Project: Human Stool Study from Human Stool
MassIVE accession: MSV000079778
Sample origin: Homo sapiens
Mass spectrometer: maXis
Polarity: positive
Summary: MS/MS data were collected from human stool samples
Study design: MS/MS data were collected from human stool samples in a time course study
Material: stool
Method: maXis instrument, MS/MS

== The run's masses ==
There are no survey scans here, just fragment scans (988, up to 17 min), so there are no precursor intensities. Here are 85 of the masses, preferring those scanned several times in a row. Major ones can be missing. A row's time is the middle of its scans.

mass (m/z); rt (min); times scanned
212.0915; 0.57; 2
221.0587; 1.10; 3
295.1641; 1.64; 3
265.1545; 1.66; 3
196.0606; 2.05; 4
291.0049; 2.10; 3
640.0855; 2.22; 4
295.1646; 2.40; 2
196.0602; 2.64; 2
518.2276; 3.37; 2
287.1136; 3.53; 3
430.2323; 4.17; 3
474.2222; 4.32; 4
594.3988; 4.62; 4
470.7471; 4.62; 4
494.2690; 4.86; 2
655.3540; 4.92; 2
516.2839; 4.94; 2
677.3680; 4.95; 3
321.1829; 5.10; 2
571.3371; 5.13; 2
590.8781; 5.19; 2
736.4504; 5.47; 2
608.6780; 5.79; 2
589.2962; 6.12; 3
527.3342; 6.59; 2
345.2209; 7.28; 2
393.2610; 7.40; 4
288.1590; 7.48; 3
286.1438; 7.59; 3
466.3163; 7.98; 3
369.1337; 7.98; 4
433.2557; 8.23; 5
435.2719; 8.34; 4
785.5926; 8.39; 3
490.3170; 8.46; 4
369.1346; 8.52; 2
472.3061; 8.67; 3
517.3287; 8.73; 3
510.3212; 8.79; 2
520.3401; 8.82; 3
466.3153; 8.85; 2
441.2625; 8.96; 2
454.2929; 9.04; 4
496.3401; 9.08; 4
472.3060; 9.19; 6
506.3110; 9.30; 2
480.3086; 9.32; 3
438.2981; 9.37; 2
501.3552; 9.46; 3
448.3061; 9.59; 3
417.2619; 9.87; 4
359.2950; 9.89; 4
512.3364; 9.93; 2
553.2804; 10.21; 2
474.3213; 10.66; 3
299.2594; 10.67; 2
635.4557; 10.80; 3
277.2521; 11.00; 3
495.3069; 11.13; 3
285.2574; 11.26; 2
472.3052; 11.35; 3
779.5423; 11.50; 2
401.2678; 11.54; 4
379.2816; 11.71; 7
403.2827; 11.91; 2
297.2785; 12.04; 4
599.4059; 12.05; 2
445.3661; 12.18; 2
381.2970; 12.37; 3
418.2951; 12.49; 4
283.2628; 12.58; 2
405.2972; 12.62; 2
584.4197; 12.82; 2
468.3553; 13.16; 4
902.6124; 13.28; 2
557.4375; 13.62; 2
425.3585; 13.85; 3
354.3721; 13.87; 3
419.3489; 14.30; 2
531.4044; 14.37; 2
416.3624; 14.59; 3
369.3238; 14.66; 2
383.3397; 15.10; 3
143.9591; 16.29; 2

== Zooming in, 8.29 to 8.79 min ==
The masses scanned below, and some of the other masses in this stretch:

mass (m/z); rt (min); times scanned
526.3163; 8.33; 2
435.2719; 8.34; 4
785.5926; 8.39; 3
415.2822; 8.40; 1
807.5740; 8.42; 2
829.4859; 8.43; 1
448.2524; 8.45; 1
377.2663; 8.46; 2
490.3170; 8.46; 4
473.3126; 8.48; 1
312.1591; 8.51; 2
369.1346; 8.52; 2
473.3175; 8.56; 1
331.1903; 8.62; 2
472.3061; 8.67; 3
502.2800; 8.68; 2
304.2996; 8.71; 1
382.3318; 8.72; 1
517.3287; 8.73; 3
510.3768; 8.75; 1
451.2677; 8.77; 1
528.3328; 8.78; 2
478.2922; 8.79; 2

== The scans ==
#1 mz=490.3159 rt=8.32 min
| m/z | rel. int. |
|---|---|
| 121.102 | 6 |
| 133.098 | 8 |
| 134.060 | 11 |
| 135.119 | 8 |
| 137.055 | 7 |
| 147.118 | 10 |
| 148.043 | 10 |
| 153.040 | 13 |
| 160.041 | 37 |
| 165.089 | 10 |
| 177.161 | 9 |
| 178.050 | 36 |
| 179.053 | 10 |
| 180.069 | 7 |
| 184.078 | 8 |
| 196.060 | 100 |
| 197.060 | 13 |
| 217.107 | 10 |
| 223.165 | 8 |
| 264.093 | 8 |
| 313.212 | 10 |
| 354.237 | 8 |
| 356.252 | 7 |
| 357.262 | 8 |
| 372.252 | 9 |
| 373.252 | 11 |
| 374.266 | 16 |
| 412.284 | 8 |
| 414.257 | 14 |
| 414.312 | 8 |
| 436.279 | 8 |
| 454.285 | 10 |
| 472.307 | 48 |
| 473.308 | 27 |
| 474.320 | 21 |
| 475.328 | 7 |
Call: Mass differences fit H2O to 472.307. Small ions: 147.118 C11H15+, 121.102 C9H13+. No formula scored well. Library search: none.

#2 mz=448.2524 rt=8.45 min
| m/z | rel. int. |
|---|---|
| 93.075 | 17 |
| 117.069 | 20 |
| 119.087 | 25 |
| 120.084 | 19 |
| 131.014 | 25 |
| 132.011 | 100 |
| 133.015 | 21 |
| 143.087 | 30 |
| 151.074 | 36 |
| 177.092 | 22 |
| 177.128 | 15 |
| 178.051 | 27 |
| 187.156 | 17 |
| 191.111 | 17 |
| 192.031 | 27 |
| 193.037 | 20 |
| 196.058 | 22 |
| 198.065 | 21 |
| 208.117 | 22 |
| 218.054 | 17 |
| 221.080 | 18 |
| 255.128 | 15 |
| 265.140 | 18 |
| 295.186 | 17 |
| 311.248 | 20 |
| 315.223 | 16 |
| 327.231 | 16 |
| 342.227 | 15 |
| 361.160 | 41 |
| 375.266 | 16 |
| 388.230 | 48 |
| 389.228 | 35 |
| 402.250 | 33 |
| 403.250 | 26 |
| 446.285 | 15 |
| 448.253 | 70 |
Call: Mass differences fit C2H4O2 to 388.230. Small ions: 143.087 C11H11+. No formula scored well. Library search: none.

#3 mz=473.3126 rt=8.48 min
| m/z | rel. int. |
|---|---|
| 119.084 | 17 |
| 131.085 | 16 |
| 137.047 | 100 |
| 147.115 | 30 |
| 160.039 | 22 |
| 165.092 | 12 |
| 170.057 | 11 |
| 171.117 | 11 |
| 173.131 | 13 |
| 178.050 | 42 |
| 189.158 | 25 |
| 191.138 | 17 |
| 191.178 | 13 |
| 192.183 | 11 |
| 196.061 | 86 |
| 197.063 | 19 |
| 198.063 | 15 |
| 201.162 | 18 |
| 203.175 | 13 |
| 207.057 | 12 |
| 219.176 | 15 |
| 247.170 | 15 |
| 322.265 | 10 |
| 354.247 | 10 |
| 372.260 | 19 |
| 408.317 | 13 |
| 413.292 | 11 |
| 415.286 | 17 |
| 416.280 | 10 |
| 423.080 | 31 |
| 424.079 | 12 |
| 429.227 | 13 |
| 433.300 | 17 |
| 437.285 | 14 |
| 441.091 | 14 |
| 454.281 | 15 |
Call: Mass differences fit C2H4O2 to 413.292. Small ions: 165.092 C10H13O2+, 131.085 C10H11+. No formula scored well. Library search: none.

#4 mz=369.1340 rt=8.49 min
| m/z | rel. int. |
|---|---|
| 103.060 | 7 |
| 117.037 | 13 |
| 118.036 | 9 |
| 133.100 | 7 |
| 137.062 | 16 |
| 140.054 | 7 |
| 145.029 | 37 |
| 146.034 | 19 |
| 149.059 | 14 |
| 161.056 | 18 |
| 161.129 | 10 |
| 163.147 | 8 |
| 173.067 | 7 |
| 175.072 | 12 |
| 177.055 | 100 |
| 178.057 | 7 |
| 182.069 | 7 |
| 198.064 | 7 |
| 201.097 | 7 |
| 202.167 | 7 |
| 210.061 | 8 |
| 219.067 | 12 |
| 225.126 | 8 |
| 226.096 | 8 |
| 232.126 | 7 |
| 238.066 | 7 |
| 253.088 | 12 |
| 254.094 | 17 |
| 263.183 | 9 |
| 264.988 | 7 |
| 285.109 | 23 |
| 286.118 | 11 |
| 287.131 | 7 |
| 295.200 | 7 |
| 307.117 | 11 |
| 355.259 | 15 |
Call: [M+H]+ of C21H20O6; a weak lead is curcumin, COc1cc(C=CC(=O)CC(=O)C=Cc2ccc(O)c(OC)c2)ccc1O or something close to it. Confidence 0.58.
Peaks: m/z 145.029 C9H5O2+; m/z 149.059 C9H9O2+; m/z 177.055 C10H9O3+ (loss of C11H12O3); m/z 225.126 C16H17O+ (loss of C5H4O5); m/z 253.088 C16H13O3+ (loss of C5H8O3)

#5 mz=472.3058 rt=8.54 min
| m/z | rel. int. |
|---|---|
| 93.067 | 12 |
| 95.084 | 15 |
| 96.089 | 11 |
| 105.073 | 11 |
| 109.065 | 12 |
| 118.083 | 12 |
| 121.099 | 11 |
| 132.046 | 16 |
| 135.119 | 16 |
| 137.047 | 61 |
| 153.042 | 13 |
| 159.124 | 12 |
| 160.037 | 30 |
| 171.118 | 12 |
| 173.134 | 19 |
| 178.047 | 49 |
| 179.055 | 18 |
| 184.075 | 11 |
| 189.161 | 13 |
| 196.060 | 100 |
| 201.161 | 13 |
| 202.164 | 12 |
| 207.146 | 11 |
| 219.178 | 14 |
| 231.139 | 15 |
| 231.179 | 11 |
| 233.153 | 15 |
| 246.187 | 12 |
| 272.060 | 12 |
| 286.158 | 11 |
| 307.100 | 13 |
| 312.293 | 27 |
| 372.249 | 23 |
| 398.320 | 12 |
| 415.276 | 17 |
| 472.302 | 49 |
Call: Tentative composition C28H42NO5+.

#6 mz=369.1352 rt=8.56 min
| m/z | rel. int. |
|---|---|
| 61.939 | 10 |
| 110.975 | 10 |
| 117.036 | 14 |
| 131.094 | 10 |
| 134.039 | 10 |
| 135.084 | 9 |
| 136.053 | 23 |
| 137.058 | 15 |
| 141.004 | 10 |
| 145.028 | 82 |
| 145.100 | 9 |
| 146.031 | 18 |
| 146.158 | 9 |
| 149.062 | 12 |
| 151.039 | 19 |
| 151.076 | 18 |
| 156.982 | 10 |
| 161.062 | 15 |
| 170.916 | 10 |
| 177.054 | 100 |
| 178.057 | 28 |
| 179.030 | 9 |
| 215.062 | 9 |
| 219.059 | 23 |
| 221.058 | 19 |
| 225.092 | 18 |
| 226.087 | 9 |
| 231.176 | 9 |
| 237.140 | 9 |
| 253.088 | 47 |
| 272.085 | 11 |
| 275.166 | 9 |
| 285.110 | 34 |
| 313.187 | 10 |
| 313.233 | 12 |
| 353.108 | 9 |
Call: C21H21O6+; most likely C21H20O6 as [M+H]+. No structure assigned. A better scan would help confirm this. Confidence 0.80.
Peaks: m/z 145.028 C9H5O2+; m/z 151.039 C8H7O3+; m/z 151.076 C9H11O2+; m/z 177.054 C10H9O3+ (loss of C11H12O3); m/z 225.092 C15H13O2+ (loss of C6H8O4); m/z 253.088 C16H13O3+ (loss of C5H8O3)
Possible structures for C21H20O6 [M+H]+ (probability): COc1cc(C=CC(=O)CC(=O)C=Cc2cccc(O)c2OC)ccc1O, p=0.05; curcumin, COc1cc(C=CC(=O)CC(=O)C=Cc2ccc(O)c(OC)c2)ccc1O, p=0.04; COc1ccc(C=CC(=O)CC(=O)C=Cc2cccc(O)c2OC)cc1O, p=0.03; COc1ccc(C=CC(=O)CC(=O)C=Cc2ccc(O)c(OC)c2)cc1O, p=0.03; other, p=0.85

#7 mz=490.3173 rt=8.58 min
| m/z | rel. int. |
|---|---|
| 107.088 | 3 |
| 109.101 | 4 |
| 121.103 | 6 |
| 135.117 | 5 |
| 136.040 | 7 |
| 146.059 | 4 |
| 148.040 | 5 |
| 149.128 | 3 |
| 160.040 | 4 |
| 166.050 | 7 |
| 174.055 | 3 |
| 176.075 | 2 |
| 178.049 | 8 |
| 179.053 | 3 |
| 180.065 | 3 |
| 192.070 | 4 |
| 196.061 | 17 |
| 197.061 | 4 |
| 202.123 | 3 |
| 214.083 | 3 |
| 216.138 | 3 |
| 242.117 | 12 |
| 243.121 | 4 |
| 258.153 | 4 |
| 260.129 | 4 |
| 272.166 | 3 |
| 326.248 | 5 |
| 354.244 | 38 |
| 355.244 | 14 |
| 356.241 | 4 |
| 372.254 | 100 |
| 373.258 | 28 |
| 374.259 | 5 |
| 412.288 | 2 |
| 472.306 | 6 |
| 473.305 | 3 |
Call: C28H44NO6+; most likely C28H43NO6 as [M+H]+. No structure assigned. Confidence 0.80.
Peaks: m/z 109.101 C8H13+; m/z 135.117 C10H15+; m/z 136.040 C7H6NO2+; m/z 146.059 C9H8NO+; m/z 148.040 C8H6NO2+; m/z 166.050 C8H8NO3+; m/z 178.049 C9H8NO3+; m/z 196.061 C9H10NO4+; m/z 242.117 C15H16NO2+; m/z 326.248 C22H32NO+ (loss of C6H12O5); m/z 354.244 C23H32NO2+ (loss of C5H12O4); m/z 372.254 C23H34NO3+ (loss of C5H10O3); m/z 472.306 C28H42NO5+ (loss of H2O)

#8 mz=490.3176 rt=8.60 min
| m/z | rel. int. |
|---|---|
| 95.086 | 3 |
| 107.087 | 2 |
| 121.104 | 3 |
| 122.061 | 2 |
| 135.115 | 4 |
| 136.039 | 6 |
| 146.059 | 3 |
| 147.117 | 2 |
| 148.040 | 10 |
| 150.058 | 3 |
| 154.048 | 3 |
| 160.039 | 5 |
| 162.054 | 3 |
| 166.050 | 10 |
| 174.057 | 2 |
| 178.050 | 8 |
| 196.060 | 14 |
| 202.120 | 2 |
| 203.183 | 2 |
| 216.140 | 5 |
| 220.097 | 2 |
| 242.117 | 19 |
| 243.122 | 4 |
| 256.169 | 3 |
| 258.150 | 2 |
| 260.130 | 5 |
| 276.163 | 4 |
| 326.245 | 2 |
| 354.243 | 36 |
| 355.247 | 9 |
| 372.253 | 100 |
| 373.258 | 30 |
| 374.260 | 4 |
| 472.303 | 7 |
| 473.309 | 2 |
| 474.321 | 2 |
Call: C28H44NO6+; most likely C28H43NO6 as [M+H]+. No structure assigned. Confidence 0.81.
Peaks: m/z 136.039 C7H6NO2+; m/z 148.040 C8H6NO2+; m/z 160.039 C9H6NO2+; m/z 166.050 C8H8NO3+; m/z 178.050 C9H8NO3+; m/z 196.060 C9H10NO4+; m/z 216.140 C14H18NO+; m/z 242.117 C15H16NO2+; m/z 260.130 C15H18NO3+; m/z 354.243 C23H32NO2+ (loss of C5H12O4); m/z 372.253 C23H34NO3+ (loss of C5H10O3); m/z 472.303 C28H42NO5+ (loss of H2O)

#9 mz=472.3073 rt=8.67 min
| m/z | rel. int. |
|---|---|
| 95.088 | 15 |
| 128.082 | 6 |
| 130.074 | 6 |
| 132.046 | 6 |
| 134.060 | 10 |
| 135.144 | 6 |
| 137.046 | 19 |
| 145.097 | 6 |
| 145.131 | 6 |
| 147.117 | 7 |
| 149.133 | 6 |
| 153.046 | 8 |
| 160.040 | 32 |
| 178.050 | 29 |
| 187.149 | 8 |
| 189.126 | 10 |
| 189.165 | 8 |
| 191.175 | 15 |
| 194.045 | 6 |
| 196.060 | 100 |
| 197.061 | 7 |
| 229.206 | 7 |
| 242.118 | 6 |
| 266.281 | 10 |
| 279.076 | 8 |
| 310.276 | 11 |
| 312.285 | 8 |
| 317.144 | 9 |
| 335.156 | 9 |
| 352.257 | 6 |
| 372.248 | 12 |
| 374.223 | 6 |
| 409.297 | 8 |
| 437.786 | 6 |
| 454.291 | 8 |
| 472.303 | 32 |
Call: Tentative composition C28H42NO5+. A better scan would help confirm this. Confidence 0.69.
Peaks: m/z 132.046 C8H6NO+; m/z 134.060 C8H8NO+; m/z 147.117 C11H15+; m/z 149.133 C11H17+; m/z 160.040 C9H6NO2+; m/z 178.050 C9H8NO3+; m/z 187.149 C14H19+; m/z 189.126 C13H17O+; m/z 189.165 C14H21+; m/z 194.045 C9H8NO4+; m/z 196.060 C9H10NO4+; m/z 242.118 C15H16NO2+; m/z 310.276 C19H36NO2+ (loss of C9H6O3); m/z 472.303 C28H42NO5+ precursor

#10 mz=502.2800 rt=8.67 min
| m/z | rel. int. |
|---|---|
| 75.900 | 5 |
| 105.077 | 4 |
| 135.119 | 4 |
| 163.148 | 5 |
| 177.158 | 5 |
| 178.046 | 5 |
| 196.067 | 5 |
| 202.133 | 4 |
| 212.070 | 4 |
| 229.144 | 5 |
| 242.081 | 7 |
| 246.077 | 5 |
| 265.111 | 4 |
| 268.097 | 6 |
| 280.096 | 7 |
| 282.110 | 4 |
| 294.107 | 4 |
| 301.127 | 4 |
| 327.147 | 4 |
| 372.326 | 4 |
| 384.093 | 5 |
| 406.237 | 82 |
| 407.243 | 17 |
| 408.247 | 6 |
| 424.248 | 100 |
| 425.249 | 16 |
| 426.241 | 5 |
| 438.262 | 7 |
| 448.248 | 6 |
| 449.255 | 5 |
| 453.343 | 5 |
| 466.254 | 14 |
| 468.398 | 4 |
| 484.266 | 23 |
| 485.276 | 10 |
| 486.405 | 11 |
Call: C28H40NO7+; most likely C28H39NO7 as [M+H]+. No structure assigned. Confidence 0.74.
Peaks: m/z 163.148 C12H19+; m/z 229.144 C12H21O4+; m/z 242.081 C14H12NO3+; m/z 246.077 C13H12NO4+; m/z 268.097 C16H14NO3+; m/z 301.127 C14H21O7+; m/z 406.237 C26H32NO3+; m/z 424.248 C26H34NO4+ (loss of C2H6O3); m/z 438.262 C27H36NO4+ (loss of CH2O2 + H2O); m/z 448.248 C28H34NO4+ (loss of 3 H2O); m/z 449.255 C25H37O7+ (loss of C3H3N); m/z 484.266 C28H38NO6+ (loss of H2O)

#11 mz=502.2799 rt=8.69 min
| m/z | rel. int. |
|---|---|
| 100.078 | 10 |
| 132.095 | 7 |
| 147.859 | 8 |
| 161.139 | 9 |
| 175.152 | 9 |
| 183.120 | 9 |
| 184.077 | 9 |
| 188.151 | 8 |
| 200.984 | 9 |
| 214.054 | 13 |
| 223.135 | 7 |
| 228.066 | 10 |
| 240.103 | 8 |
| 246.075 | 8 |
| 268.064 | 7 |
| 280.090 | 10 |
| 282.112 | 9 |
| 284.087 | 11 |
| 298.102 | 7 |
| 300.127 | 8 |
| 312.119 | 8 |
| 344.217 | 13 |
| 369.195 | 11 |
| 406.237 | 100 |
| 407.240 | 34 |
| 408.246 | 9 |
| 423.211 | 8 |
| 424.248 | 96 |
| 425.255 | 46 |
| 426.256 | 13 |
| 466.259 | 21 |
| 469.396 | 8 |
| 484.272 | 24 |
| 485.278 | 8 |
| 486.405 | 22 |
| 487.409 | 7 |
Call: Tentative composition C28H40NO7+. Confidence 0.85.
Peaks: m/z 184.077 C12H10NO+; m/z 228.066 C13H10NO3+; m/z 240.103 C15H14NO2+; m/z 246.075 C13H12NO4+; m/z 282.112 C17H16NO3+; m/z 406.237 C26H32NO3+; m/z 424.248 C26H34NO4+ (loss of C2H6O3); m/z 466.259 C28H36NO5+ (loss of 2 H2O); m/z 484.272 C28H38NO6+ (loss of H2O)

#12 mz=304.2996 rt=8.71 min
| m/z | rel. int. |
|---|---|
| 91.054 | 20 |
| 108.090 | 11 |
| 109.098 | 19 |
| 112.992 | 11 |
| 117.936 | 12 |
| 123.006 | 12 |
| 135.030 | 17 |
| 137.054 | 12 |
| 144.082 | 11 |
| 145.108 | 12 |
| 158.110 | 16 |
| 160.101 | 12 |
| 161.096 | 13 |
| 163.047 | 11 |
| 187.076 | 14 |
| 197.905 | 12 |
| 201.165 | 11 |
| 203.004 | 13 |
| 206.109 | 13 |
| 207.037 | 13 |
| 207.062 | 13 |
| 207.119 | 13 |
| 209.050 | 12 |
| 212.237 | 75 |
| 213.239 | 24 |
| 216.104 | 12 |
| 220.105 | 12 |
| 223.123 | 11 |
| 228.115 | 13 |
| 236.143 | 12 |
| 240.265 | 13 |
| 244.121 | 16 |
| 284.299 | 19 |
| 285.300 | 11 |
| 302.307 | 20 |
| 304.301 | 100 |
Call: Tentative composition C21H38N+. Much of the strong signal is not assigned to this ion.

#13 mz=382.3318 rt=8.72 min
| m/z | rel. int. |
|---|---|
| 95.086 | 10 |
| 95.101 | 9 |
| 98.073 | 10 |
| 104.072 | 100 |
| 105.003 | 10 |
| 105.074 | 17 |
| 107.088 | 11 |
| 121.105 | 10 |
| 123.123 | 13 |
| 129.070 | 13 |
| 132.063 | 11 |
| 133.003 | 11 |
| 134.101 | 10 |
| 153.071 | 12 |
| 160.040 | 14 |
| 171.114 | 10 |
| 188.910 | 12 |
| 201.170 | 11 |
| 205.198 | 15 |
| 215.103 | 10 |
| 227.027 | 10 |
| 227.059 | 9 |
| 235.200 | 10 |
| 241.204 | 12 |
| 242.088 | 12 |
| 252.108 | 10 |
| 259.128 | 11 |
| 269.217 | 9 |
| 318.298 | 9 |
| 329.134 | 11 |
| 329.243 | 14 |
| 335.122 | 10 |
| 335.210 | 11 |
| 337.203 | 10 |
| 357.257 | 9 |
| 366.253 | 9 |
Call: Tentative composition C23H44NO3+.

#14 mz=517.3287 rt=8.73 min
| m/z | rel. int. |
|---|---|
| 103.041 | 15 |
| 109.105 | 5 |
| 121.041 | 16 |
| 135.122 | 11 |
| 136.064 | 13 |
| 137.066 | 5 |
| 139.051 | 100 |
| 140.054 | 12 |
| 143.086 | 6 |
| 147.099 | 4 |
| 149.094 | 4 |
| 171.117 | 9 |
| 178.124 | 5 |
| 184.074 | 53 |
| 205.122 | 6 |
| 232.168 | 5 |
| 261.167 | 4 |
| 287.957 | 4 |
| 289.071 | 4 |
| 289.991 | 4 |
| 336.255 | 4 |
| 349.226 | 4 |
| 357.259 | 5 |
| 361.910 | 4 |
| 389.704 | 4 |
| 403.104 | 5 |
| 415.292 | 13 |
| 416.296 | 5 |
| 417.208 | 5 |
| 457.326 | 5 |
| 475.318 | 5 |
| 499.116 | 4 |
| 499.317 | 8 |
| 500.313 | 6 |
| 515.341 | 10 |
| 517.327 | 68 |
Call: Small ions: 171.117 C13H15+, 143.086 C11H11+. Candidate ion formulas, none certain: C26H49N2O6S+, score 0.30. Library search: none.

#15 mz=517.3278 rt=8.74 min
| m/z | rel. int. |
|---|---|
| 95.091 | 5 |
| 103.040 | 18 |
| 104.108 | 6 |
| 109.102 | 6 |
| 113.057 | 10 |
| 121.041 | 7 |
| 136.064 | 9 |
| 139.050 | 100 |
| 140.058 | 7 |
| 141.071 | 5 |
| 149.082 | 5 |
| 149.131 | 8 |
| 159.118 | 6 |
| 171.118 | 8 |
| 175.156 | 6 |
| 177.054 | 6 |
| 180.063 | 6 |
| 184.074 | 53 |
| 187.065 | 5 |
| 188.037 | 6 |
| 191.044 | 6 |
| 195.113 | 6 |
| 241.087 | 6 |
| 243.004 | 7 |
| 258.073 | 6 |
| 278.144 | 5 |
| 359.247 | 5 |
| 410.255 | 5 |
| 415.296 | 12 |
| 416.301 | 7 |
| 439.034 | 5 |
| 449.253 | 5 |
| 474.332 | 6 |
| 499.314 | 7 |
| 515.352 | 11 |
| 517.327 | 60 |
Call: Small ions: 159.118 C12H15+, 104.108 C5H14NO+. No formula scored well. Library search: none.

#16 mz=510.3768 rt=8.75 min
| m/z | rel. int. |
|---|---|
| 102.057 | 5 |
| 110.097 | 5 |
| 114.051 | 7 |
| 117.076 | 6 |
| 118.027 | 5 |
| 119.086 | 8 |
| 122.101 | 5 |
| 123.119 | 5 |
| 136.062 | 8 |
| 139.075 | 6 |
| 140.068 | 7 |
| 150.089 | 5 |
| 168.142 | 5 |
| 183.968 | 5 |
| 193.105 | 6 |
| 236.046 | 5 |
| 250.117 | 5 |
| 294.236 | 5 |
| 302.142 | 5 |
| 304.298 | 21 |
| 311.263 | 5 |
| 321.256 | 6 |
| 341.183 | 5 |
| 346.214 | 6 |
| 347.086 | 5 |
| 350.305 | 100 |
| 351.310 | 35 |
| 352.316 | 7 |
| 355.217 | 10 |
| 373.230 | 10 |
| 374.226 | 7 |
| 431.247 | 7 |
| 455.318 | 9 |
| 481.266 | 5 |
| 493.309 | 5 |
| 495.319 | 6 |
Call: Small ions: 119.086 C9H11+, 110.097 C7H12N+. No formula scored well. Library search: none.

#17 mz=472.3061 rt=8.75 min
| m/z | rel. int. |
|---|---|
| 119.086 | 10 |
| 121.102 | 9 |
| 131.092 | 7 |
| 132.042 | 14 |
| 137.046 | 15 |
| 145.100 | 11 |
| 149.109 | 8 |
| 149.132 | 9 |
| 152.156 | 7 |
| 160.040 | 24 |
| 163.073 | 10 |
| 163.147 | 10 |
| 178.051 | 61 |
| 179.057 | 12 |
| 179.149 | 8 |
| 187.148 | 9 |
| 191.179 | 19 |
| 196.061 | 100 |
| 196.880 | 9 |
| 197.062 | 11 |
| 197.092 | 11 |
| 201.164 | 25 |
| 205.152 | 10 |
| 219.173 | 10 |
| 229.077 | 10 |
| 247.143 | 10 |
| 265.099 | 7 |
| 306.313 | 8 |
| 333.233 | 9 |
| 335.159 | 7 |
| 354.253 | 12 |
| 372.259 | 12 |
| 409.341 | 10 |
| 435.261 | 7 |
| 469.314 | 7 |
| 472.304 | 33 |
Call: Tentative composition C28H42NO5+. Confidence 0.77.
Peaks: m/z 119.086 C9H11+; m/z 121.102 C9H13+; m/z 145.100 C11H13+; m/z 149.132 C11H17+; m/z 160.040 C9H6NO2+; m/z 178.051 C9H8NO3+; m/z 187.148 C14H19+; m/z 191.179 C14H23+; m/z 196.061 C9H10NO4+; m/z 201.164 C15H21+; m/z 219.173 C15H23O+; m/z 472.304 C28H42NO5+ precursor

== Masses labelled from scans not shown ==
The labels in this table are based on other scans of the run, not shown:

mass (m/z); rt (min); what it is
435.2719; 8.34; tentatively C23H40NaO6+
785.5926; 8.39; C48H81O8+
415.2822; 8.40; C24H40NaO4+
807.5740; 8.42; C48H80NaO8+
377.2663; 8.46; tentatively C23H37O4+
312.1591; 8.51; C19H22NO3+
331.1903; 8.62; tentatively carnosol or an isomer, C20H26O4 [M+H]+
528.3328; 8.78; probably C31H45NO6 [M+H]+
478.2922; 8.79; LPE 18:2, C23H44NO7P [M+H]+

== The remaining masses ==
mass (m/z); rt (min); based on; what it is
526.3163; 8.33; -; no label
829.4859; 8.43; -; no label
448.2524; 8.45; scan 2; no label
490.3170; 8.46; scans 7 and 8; probably C28H43NO6 [M+H]+
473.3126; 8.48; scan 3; no label
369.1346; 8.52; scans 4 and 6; tentatively curcumin or an isomer, C21H20O6 [M+H]+
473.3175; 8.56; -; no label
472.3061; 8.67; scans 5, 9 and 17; tentatively C28H42NO5+
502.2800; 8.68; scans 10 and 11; probably C28H39NO7 [M+H]+
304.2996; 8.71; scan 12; tentatively C21H38N+ (the spectrum may be mixed)
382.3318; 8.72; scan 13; tentatively C23H44NO3+
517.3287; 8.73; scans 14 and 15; no label
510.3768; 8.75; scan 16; no label
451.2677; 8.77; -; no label